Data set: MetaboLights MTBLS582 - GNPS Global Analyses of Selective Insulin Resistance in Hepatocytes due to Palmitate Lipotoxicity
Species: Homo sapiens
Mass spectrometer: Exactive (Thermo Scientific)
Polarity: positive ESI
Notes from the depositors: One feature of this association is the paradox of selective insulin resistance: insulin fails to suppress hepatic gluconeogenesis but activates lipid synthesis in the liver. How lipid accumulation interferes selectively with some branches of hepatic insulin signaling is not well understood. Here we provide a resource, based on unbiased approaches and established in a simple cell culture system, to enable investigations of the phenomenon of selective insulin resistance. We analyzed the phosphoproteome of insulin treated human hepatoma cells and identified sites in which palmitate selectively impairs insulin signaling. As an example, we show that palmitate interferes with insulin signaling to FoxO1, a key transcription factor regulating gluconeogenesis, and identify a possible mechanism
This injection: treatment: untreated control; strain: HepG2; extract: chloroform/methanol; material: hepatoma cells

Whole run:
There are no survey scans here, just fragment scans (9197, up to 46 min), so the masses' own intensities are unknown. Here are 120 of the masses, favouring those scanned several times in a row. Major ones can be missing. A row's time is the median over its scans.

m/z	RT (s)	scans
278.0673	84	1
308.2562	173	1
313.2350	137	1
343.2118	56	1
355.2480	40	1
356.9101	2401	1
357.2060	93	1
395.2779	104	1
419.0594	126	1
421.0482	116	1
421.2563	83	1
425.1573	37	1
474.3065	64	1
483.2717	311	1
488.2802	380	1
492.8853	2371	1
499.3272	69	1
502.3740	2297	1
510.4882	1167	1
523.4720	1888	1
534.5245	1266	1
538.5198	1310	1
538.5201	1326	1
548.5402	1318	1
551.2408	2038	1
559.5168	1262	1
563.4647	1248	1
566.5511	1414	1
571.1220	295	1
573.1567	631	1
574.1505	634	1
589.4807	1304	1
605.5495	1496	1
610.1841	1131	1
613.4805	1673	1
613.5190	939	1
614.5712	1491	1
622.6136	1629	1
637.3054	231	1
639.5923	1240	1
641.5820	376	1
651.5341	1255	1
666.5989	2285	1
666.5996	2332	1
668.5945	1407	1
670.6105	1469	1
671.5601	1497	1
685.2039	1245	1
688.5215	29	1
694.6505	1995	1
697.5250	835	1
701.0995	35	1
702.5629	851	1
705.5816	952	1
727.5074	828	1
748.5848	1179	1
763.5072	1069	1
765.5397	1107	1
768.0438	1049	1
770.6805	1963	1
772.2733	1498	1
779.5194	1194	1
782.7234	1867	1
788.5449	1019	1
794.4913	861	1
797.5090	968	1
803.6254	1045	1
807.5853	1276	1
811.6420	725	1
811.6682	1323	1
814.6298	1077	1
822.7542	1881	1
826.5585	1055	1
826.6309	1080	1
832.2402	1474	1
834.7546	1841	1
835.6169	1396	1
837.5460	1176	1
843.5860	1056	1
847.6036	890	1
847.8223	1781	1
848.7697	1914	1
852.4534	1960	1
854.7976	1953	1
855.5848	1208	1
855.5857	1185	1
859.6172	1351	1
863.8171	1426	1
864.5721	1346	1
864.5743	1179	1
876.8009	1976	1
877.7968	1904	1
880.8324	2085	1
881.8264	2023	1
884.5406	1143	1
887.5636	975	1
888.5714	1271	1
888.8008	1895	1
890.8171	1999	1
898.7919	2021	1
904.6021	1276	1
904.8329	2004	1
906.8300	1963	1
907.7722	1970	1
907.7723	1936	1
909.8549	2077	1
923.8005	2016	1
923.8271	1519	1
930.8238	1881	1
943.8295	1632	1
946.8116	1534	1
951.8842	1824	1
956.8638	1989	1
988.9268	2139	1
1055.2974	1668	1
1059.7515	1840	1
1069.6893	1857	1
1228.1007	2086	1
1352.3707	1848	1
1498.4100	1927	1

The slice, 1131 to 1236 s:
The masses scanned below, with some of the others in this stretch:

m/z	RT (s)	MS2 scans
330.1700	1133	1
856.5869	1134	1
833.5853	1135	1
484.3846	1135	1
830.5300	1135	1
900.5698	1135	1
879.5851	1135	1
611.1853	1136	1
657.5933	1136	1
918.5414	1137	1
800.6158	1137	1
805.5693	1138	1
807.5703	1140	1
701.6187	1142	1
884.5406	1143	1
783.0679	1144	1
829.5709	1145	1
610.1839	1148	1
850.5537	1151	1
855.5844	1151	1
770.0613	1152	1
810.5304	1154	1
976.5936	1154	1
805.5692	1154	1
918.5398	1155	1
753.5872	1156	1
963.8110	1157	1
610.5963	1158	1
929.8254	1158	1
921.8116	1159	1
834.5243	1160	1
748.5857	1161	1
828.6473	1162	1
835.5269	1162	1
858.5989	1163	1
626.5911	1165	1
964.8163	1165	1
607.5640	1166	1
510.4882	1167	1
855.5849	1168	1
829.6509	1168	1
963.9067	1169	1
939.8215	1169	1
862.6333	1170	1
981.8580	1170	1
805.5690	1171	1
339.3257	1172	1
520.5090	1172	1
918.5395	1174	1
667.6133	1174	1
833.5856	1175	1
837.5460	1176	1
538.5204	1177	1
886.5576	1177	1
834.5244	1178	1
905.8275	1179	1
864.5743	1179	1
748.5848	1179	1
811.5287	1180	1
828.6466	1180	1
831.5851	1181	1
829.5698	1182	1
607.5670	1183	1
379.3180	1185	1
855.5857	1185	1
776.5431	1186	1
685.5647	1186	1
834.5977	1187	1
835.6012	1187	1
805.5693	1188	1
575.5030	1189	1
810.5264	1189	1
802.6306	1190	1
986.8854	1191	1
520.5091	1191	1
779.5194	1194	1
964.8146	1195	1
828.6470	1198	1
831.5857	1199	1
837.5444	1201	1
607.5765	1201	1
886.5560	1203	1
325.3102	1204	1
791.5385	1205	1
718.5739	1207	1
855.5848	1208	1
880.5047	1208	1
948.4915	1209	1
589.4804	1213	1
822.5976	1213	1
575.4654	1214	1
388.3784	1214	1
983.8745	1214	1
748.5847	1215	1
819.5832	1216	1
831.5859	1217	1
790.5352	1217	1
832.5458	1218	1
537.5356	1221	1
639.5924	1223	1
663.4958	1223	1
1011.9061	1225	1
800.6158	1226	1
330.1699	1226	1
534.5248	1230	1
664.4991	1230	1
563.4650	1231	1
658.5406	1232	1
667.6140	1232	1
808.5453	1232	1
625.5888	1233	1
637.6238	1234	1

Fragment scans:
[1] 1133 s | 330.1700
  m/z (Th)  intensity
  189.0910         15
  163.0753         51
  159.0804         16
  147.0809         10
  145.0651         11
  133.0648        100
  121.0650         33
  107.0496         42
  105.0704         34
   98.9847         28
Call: [M+NH4]+ of C19H20O4; a weak lead is c1cc(OCC2CO2)ccc1Cc1ccc(OCC2CO2)cc1 or something close to it. Estimated probability 0.57. Class: Benzene and substituted derivatives.
Peak assignments:
  189.0910 C12H13O2+ (loss of C7H11NO2)
  163.0753 C10H11O2+ (loss of C9H13NO2)
  159.0804 C11H11O+ (loss of C8H13NO3)
  147.0809 C10H11O+ (loss of C9H13NO3)
  145.0651 C10H9O+ (loss of C9H15NO3)
  133.0648 C9H9O+ (loss of C10H15NO3)
  121.0650 C8H9O+
  107.0496 C7H7O+
  105.0704 C8H9+
Possible structures for C19H20O4 [M+NH4]+ (probability):
  c1cc(OCC2CO2)ccc1Cc1ccc(OCC2CO2)cc1 (15%)
  c1ccc(OCC2CO2)c(Cc2ccccc2OCC2CO2)c1 (12%)
  c1ccc(OCC2CO2)c(Cc2ccc(OCC3CO3)cc2)c1 (7%)
  other (66%)

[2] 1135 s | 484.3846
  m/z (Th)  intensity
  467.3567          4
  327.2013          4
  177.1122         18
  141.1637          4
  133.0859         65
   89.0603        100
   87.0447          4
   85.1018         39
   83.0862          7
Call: [M+NH4]+ of C24H50O8; a weak lead is CCCCCCCCCCOCCOCCOCCOCCOCCOCCOCCO or something close to it. Estimated probability 0.54. Class: Organooxygen compounds.
Peak assignments:
  177.1122 C8H17O4+
  141.1637 C10H21+
  133.0859 C6H13O3+
  89.0603 C4H9O2+
  87.0447 C4H7O2+
  85.1018 C6H13+
  83.0862 C6H11+

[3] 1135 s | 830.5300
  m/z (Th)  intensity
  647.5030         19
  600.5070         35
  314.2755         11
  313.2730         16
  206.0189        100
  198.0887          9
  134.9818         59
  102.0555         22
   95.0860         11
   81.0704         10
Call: Small ions: 102.0555 C4H8NO2+, 95.0860 C7H11+, 81.0704 C6H9+.

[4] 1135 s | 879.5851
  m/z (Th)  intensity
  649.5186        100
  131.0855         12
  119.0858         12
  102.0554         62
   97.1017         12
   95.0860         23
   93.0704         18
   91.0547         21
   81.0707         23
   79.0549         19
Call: Small ions: 131.0855 C10H11+, 119.0858 C9H11+, 102.0554 C4H8NO2+, 97.1017 C7H13+, 95.0860 C7H11+, 93.0704 C7H9+, 91.0547 C7H7+, 81.0707 C6H9+, 79.0549 C6H7+.

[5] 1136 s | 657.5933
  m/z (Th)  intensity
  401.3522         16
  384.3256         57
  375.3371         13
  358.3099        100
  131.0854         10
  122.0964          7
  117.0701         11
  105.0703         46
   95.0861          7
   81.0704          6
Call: Ion formula probably C42H77N2O3+.

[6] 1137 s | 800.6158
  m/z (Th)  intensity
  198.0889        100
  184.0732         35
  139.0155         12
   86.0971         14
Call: [M]+ of C45H87NO8P; a weak lead is CCCCCCCCC=CCCCCCCCC(=O)OCC(COP(=O)(OC)OCC[N+](C)(C)C)OC(=O)CCCCCCCC=CCCCCCCCC or something close to it. Estimated probability 0.59. Class: Glycerophospholipids.
Peak assignments:
  198.0889 C6H17NO4P+
  184.0732 C5H15NO4P+
  139.0155 C3H8O4P+
  86.0971 C5H12N+

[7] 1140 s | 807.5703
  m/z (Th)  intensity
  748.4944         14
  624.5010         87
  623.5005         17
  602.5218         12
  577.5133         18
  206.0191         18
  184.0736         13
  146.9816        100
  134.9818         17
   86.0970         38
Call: Small ions: 86.0970 C5H12N+.

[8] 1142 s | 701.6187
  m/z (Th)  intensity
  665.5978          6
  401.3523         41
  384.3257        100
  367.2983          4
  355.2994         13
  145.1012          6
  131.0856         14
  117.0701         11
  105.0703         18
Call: Ion formula probably C44H81N2O4+. Estimated probability 0.67. Class: Fatty Acyls.
Peak assignments:
  145.1012 C11H13+
  131.0856 C10H11+
  117.0701 C9H9+
  105.0703 C8H9+
Possible structures for C44H80N2O4 [M+H]+ (probability):
  CCCCCCC(O)CCCCCCCCCCC(=O)NCc1cccc(CNC(=O)CCCCCCCCCCC(O)CCCCCC)c1 (42%)
  other (58%)

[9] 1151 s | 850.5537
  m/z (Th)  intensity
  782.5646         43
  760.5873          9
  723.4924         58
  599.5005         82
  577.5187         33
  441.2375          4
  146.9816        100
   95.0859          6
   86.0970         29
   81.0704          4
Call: Small ions: 95.0859 C7H11+, 86.0970 C5H12N+.

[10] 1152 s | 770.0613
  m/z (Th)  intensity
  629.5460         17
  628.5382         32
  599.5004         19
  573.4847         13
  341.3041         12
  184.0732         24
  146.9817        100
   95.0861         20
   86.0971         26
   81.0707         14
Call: Small ions: 95.0861 C7H11+, 86.0971 C5H12N+, 81.0707 C6H9+.

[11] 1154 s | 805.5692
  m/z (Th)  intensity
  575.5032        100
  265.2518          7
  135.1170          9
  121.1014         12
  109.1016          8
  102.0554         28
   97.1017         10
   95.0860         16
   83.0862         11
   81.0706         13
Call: Ion formula probably C45H83NaO8P+. Another ion of the same compound would help confirm this. Estimated probability 0.85.
Peak assignments:
  575.5032 C35H68NaO4+
  265.2518 C16H34NaO+
  135.1170 C10H15+
  121.1014 C9H13+
  109.1016 C8H13+
  97.1017 C7H13+
  95.0860 C7H11+
  83.0862 C6H11+
  81.0706 C6H9+

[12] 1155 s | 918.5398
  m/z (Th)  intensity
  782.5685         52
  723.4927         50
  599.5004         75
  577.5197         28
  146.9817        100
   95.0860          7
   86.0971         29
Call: Small ions: 95.0860 C7H11+, 86.0971 C5H12N+.

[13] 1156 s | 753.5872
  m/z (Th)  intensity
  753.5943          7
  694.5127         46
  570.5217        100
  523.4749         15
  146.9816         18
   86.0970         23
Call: The ion is C41H83N2NaO6P+.

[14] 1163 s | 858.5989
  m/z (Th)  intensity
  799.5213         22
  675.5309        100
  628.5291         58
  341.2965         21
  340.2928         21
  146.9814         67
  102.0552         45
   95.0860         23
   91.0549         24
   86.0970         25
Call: Probably PC 40:5, C48H86NO8P, as [M+Na]+. Estimated probability 0.76.
Peak assignments:
  628.5291 C38H71NNaO4+
  146.9814 C2H5NaO4P+
  102.0552 C4H8NO2+
  95.0860 C7H11+
  91.0549 C7H7+
  86.0970 C5H12N+

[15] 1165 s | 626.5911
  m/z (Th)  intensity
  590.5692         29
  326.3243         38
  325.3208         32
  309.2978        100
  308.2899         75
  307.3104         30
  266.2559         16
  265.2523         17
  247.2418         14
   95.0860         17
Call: The ion is C38H77N2O4+. The selected precursor is its M+1 isotope peak.

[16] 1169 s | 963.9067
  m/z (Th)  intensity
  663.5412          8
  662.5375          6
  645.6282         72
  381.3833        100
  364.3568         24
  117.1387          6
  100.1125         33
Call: Small ions: 117.1387 C6H17N2+, 100.1125 C6H14N+.

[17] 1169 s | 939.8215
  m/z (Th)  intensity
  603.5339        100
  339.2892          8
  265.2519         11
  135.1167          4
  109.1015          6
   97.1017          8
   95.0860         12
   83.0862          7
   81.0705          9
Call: Small ions: 109.1015 C8H13+, 97.1017 C7H13+, 95.0860 C7H11+, 83.0862 C6H11+, 81.0705 C6H9+.

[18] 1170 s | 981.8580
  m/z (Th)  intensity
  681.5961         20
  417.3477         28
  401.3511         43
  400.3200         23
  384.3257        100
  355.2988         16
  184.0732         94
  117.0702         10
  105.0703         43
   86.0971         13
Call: Small ions: 117.0702 C9H9+, 105.0703 C8H9+, 86.0971 C5H12N+.

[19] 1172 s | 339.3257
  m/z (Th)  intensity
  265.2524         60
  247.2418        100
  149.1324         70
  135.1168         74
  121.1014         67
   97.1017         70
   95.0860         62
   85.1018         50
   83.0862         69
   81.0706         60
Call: The ion is C22H43O2+. Estimated probability 1.00. Class: Fatty Acyls.
Peak assignments:
  149.1324 C11H17+
  135.1168 C10H15+
  121.1014 C9H13+
  97.1017 C7H13+
  95.0860 C7H11+
  85.1018 C6H13+
  83.0862 C6H11+
  81.0706 C6H9+

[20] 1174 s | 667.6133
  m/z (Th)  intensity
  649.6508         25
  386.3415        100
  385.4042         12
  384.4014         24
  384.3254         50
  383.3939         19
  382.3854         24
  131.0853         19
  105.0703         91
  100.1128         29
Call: Ion formula probably C44H79N2O2+. Another ion of the same compound would help confirm this.

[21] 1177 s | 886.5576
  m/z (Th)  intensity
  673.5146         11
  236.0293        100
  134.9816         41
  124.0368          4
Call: Tentatively the lipid PC 40:7;O2 (C48H82NO10P, [M+Na]+). Another ion of the same compound would help confirm this. Estimated probability 0.69.
Peak assignments:
  134.9816 CH5NaO4P+
  124.0368 C4H7NNaO2+

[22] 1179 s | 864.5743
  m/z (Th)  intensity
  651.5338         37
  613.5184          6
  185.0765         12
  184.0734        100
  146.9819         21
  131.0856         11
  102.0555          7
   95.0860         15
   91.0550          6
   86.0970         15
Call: Appears at about the same time as scan 21, and the two masses fit one molecule, C48H82NO10P, as [M+Na]+ there and [M+H]+ here. Probably PC 40:7;O2, C48H82NO10P, as [M+H]+. Estimated probability 0.76.
Peak assignments:
  651.5338 C36H76O7P+
  184.0734 C5H15NO4P+
  131.0856 C10H11+
  102.0555 C4H8NO2+
  95.0860 C7H11+
  91.0550 C7H7+
  86.0970 C5H12N+

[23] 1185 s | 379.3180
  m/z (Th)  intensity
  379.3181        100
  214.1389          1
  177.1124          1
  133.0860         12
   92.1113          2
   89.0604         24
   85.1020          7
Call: Ion formula probably C22H44NaO3+. Estimated probability 0.59.
Peak assignments:
  379.3181 C22H44NaO3+ precursor
  85.1020 C6H13+

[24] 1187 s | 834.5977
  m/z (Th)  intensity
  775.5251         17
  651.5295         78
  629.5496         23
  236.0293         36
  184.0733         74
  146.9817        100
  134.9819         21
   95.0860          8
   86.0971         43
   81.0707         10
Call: Ion C46H86NNaO8P+, likely [M+Na]+ of C46H86NO8P; structure open. Estimated probability 0.80. Class: Glycerophospholipids.
Peak assignments:
  775.5251 C43H77NaO8P+ (loss of C3H9N)
  629.5496 C39H74NaO4+
  146.9817 C2H5NaO4P+
  134.9819 CH5NaO4P+
  95.0860 C7H11+
  86.0971 C5H12N+
  81.0707 C6H9+

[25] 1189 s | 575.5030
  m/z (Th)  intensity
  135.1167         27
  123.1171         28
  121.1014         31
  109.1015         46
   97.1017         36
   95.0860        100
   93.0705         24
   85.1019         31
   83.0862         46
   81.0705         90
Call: Ion formula probably C37H67O4+. The call may need more than this one scan. Estimated probability 0.67.
Peak assignments:
  135.1167 C10H15+
  123.1171 C9H15+
  121.1014 C9H13+
  109.1015 C8H13+
  97.1017 C7H13+
  95.0860 C7H11+
  93.0705 C7H9+
  85.1019 C6H13+
  83.0862 C6H11+
  81.0705 C6H9+

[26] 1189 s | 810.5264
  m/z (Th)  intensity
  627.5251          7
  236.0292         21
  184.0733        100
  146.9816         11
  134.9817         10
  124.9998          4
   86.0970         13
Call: Ion formula probably C42H78NNaO10P+. Another ion of the same compound would help confirm this. Estimated probability 0.74.
Peak assignments:
  146.9816 C2H5NaO4P+
  134.9817 CH5NaO4P+
  86.0970 C5H12N+

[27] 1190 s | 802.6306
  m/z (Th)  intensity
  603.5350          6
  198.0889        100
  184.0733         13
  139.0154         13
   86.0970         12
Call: Ion C45H89NO8P+, likely [M+H]+ of C45H88NO8P; structure open. Estimated probability 0.95. Class: Glycerophospholipids.
Peak assignments:
  603.5350 C39H71O4+
  198.0889 C6H17NO4P+
  184.0733 C5H15NO4P+
  139.0154 C3H8O4P+
  86.0970 C5H12N+
Possible structures for C45H89NO8P [M]+ (probability):
  CCCCCCCCC=CCCCCCCCC(=O)OC(COC(=O)CCCCCCCCCCCCCCCCC)COP(=O)(OC)OCC[N+](C)(C)C (in silico) (11%)
  other (89%)

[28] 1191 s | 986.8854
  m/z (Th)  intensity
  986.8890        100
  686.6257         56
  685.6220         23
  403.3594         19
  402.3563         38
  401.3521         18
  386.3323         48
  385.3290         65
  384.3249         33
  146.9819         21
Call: No confident match or formula.

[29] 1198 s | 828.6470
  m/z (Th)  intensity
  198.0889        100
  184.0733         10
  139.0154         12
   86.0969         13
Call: Ion formula probably C47H91NO8P+.
Peak assignments:
  198.0889 C6H17NO4P+
  184.0733 C5H15NO4P+
  139.0154 C3H8O4P+
  86.0969 C5H12N+

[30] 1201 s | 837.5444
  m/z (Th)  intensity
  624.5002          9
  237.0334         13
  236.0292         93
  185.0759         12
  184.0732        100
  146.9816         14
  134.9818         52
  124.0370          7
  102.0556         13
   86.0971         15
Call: Small ions: 102.0556 C4H8NO2+, 86.0971 C5H12N+.

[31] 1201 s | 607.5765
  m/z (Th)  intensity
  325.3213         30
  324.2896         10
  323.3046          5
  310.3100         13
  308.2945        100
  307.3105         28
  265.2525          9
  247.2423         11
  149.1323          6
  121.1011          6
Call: Ion C38H75N2O3+, likely [M+H]+ of C38H74N2O3; structure open.

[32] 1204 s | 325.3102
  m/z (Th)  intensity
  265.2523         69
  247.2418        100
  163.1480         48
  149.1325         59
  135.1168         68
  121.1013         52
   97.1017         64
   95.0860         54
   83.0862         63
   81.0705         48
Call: The ion is C21H41O2+. Estimated probability 1.00. Class: Fatty Acyls.
Peak assignments:
  163.1480 C12H19+
  149.1325 C11H17+
  135.1168 C10H15+
  121.1013 C9H13+
  97.1017 C7H13+
  95.0860 C7H11+
  83.0862 C6H11+
  81.0705 C6H9+

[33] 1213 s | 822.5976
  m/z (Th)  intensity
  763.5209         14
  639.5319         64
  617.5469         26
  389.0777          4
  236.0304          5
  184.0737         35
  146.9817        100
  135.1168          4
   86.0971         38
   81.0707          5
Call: Ion formula probably C45H86NNaO8P+.
Peak assignments:
  236.0304 C5H12NNaO6P+
  146.9817 C2H5NaO4P+
  135.1168 C10H15+
  86.0971 C5H12N+
  81.0707 C6H9+

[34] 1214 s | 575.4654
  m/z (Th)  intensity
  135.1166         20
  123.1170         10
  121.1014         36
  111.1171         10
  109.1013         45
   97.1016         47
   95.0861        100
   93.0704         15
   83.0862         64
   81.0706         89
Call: Ion C34H64NaO5+, likely [M+Na]+ of C34H64O5; structure open. Estimated probability 0.76. Class: Glycerolipids.
Peak assignments:
  135.1166 C10H15+
  123.1170 C9H15+
  121.1014 C9H13+
  111.1171 C8H15+
  109.1013 C8H13+
  97.1016 C7H13+
  95.0861 C7H11+
  93.0704 C7H9+
  83.0862 C6H11+
  81.0706 C6H9+

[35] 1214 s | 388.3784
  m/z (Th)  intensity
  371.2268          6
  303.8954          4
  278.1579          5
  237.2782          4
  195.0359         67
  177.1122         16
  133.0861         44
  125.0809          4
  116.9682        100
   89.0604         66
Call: Small ions: 133.0861 C6H13O3+, 89.0604 C4H9O2+.

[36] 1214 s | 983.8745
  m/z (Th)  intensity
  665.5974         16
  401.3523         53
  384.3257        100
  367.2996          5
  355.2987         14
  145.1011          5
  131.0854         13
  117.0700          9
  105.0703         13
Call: Small ions: 117.0700 C9H9+, 105.0703 C8H9+.

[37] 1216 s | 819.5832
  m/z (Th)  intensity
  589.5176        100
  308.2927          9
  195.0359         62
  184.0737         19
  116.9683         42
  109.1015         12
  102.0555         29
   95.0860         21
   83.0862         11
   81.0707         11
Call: Small ions: 109.1015 C8H13+, 102.0555 C4H8NO2+, 95.0860 C7H11+, 83.0862 C6H11+, 81.0707 C6H9+.

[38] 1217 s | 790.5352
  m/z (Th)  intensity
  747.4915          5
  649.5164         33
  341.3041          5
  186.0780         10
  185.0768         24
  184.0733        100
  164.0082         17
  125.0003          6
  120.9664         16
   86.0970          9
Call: Ion formula probably C43H78NNaO8P+. A better scan would help confirm this. Estimated probability 0.76.
Peak assignments:
  164.0082 C2H8NNaO4P+
  86.0970 C5H12N+

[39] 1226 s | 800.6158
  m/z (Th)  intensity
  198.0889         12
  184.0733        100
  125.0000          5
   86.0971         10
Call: The ion is C45H87NO8P+. Estimated probability 1.00. Class: Glycerophospholipids.
Peak assignments:
  198.0889 C6H17NO4P+
  184.0733 C5H15NO4P+
  125.0000 C2H6O4P+
  86.0971 C5H12N+

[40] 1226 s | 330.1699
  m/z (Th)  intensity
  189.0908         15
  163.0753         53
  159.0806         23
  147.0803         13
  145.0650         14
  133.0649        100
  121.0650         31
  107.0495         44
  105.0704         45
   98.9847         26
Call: [M+NH4]+ of C19H20O4; a weak lead is c1cc(OCC2CO2)ccc1Cc1ccc(OCC2CO2)cc1 or something close to it. Estimated probability 0.57. Class: Benzene and substituted derivatives.
Peak assignments:
  189.0908 C12H13O2+ (loss of C7H11NO2)
  163.0753 C10H11O2+ (loss of C9H13NO2)
  159.0806 C11H11O+ (loss of C8H13NO3)
  147.0803 C10H11O+ (loss of C9H13NO3)
  145.0650 C10H9O+ (loss of C9H15NO3)
  133.0649 C9H9O+ (loss of C10H15NO3)
  121.0650 C8H9O+
  107.0495 C7H7O+
  105.0704 C8H9+
Possible structures for C19H20O4 [M+NH4]+ (probability):
  c1cc(OCC2CO2)ccc1Cc1ccc(OCC2CO2)cc1 (18%)
  c1ccc(OCC2CO2)c(Cc2ccccc2OCC2CO2)c1 (12%)
  c1ccc(OCC2CO2)c(Cc2ccc(OCC3CO3)cc2)c1 (7%)
  other (63%)

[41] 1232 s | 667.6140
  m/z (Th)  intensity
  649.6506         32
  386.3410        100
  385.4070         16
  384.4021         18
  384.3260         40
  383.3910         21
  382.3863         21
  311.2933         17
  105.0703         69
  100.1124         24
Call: Small ions: 105.0703 C8H9+, 100.1124 C6H14N+.

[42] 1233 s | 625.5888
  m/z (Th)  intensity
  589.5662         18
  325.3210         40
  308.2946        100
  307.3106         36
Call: The ion is C38H77N2O4+.

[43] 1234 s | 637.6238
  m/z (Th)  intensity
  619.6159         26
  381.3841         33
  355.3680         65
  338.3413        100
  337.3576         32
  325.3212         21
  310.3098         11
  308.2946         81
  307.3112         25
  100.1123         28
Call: Ion C40H81N2O3+, likely [M+H]+ of C40H80N2O3; structure open.

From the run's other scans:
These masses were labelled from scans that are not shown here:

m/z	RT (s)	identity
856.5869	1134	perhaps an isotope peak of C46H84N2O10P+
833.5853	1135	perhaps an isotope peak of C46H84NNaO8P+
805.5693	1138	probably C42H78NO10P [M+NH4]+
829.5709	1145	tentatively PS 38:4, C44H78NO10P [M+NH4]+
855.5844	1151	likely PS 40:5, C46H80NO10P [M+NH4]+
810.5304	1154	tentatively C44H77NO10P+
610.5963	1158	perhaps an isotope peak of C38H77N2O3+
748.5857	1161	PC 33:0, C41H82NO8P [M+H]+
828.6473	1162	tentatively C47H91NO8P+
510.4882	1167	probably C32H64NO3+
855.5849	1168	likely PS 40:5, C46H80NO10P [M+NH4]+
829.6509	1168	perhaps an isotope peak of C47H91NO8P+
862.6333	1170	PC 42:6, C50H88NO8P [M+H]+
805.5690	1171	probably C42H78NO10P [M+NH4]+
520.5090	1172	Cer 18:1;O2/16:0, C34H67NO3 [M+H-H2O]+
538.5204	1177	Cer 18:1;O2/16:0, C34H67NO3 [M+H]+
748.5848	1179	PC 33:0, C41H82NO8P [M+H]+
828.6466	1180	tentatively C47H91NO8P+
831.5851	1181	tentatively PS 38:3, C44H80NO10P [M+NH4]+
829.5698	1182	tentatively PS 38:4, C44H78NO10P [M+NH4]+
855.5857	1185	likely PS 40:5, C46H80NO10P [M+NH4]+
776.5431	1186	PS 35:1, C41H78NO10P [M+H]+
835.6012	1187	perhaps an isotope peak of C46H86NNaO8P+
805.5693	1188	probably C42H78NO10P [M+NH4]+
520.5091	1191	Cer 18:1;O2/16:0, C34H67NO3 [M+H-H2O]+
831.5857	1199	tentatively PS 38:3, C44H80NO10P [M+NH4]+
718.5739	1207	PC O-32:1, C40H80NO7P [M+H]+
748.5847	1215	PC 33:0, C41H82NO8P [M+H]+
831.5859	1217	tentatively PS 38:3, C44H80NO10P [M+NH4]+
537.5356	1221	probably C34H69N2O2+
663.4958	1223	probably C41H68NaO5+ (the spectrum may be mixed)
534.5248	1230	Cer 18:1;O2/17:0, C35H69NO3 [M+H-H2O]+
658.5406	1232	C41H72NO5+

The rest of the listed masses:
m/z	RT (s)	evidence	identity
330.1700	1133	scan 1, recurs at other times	tentatively c1cc(OCC2CO2)ccc1Cc1ccc(OCC2CO2)cc1 or an isomer, C19H20O4 [M+NH4]+, usually a lab contaminant (perhaps background, or a peak's tail)
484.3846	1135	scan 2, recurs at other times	tentatively CCCCCCCCCCOCCOCCOCCOCCOCCOCCOCCO or an isomer, C24H50O8 [M+NH4]+, usually a lab contaminant (perhaps background, or a peak's tail)
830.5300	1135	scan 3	unassigned
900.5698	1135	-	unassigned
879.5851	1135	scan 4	unassigned
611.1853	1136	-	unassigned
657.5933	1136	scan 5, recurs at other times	tentatively C42H77N2O3+ (perhaps background, or a peak's tail)
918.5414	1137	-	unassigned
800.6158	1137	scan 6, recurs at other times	tentatively CCCCCCCCC=CCCCCCCCC(=O)OCC(COP(=O)(OC)OCC[N+](C)(C)C)OC(=O)CCCCCCCC=CCCCCCCCC or an isomer, C45H87NO8P [M]+ (perhaps background, or a peak's tail)
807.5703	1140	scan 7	unassigned
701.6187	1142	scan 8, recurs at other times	tentatively C44H81N2O4+ (perhaps background, or a peak's tail)
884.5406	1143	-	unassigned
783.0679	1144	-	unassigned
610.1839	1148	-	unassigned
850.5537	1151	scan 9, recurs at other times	unassigned (perhaps background, or a peak's tail)
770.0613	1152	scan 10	unassigned
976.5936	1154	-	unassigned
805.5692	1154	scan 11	tentatively C45H83NaO8P+
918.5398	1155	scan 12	unassigned
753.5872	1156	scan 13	probably C41H83N2NaO6P+
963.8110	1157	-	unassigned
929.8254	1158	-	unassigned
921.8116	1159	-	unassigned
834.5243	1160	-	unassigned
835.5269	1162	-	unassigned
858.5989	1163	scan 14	likely PC 40:5, C48H86NO8P [M+Na]+
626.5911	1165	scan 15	perhaps an isotope peak of C38H77N2O4+
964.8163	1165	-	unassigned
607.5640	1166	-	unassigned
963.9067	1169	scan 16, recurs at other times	unassigned (perhaps background, or a peak's tail)
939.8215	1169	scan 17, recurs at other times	unassigned (perhaps background, or a peak's tail)
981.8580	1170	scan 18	unassigned
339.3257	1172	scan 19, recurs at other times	C22H43O2+ (perhaps background, or a peak's tail)
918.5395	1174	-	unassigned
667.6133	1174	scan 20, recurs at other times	tentatively C44H79N2O2+ (perhaps background, or a peak's tail)
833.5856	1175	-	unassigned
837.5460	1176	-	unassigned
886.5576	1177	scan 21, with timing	probably [M+Na]+ of the molecule that gives 864.5743 (likely PC 40:7;O2)
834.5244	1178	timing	probably [M+Na]+ of the molecule that gives 829.5698 (tentatively PS 38:4)
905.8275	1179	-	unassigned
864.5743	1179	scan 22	likely PC 40:7;O2, C48H82NO10P [M+H]+
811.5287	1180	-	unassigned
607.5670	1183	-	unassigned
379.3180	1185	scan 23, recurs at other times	tentatively C22H44NaO3+ (perhaps background, or a peak's tail)
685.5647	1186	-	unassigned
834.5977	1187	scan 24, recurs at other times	probably C46H86NO8P [M+Na]+ (perhaps background, or a peak's tail)
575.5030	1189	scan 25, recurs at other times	tentatively C37H67O4+ (perhaps background, or a peak's tail)
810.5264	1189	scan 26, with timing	probably [M+Na]+ of the molecule that gives 805.5693 (C42H78NO10P)
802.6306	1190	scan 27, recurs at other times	probably C45H88NO8P [M+H]+ (perhaps background, or a peak's tail)
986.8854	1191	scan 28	unassigned
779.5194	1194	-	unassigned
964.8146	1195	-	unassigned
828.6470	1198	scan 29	tentatively C47H91NO8P+
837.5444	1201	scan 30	unassigned
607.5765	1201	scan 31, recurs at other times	probably C38H74N2O3 [M+H]+ (perhaps background, or a peak's tail)
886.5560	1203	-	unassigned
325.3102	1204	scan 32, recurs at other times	C21H41O2+ (perhaps background, or a peak's tail)
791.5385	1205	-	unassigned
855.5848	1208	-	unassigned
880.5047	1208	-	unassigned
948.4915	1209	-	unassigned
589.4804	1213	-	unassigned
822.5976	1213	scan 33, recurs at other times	tentatively C45H86NNaO8P+ (perhaps background, or a peak's tail)
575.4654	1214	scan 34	probably C34H64O5 [M+Na]+
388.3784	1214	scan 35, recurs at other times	unassigned (perhaps background, or a peak's tail)
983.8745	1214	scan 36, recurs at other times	unassigned (perhaps background, or a peak's tail)
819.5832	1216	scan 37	unassigned
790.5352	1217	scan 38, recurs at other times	tentatively C43H78NNaO8P+ (perhaps background, or a peak's tail)
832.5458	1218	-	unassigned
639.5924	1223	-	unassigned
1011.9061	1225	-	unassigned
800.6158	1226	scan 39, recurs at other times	C45H87NO8P+ (perhaps background, or a peak's tail)
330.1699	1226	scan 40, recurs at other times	tentatively c1cc(OCC2CO2)ccc1Cc1ccc(OCC2CO2)cc1 or an isomer, C19H20O4 [M+NH4]+, usually a lab contaminant (perhaps background, or a peak's tail)
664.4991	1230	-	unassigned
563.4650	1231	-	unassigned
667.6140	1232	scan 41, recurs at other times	unassigned (perhaps background, or a peak's tail)
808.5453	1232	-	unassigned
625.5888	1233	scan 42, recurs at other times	probably C38H77N2O4+ (perhaps background, or a peak's tail)
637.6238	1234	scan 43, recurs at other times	probably C40H80N2O3 [M+H]+ (perhaps background, or a peak's tail)

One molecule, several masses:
- At 1179 s, 2 masses probably come from one molecule, likely PC 40:7;O2 (C48H82NO10P): 864.5743 [M+H]+ and 886.5576 [M+Na]+.
- At 1182 s, 2 masses probably come from one molecule, tentatively PS 38:4 (C44H78NO10P): 829.5698 [M+NH4]+ and 834.5244 [M+Na]+.
- At 1188 s, 2 masses probably come from one molecule, C42H78NO10P: 805.5693 [M+NH4]+ and 810.5264 [M+Na]+.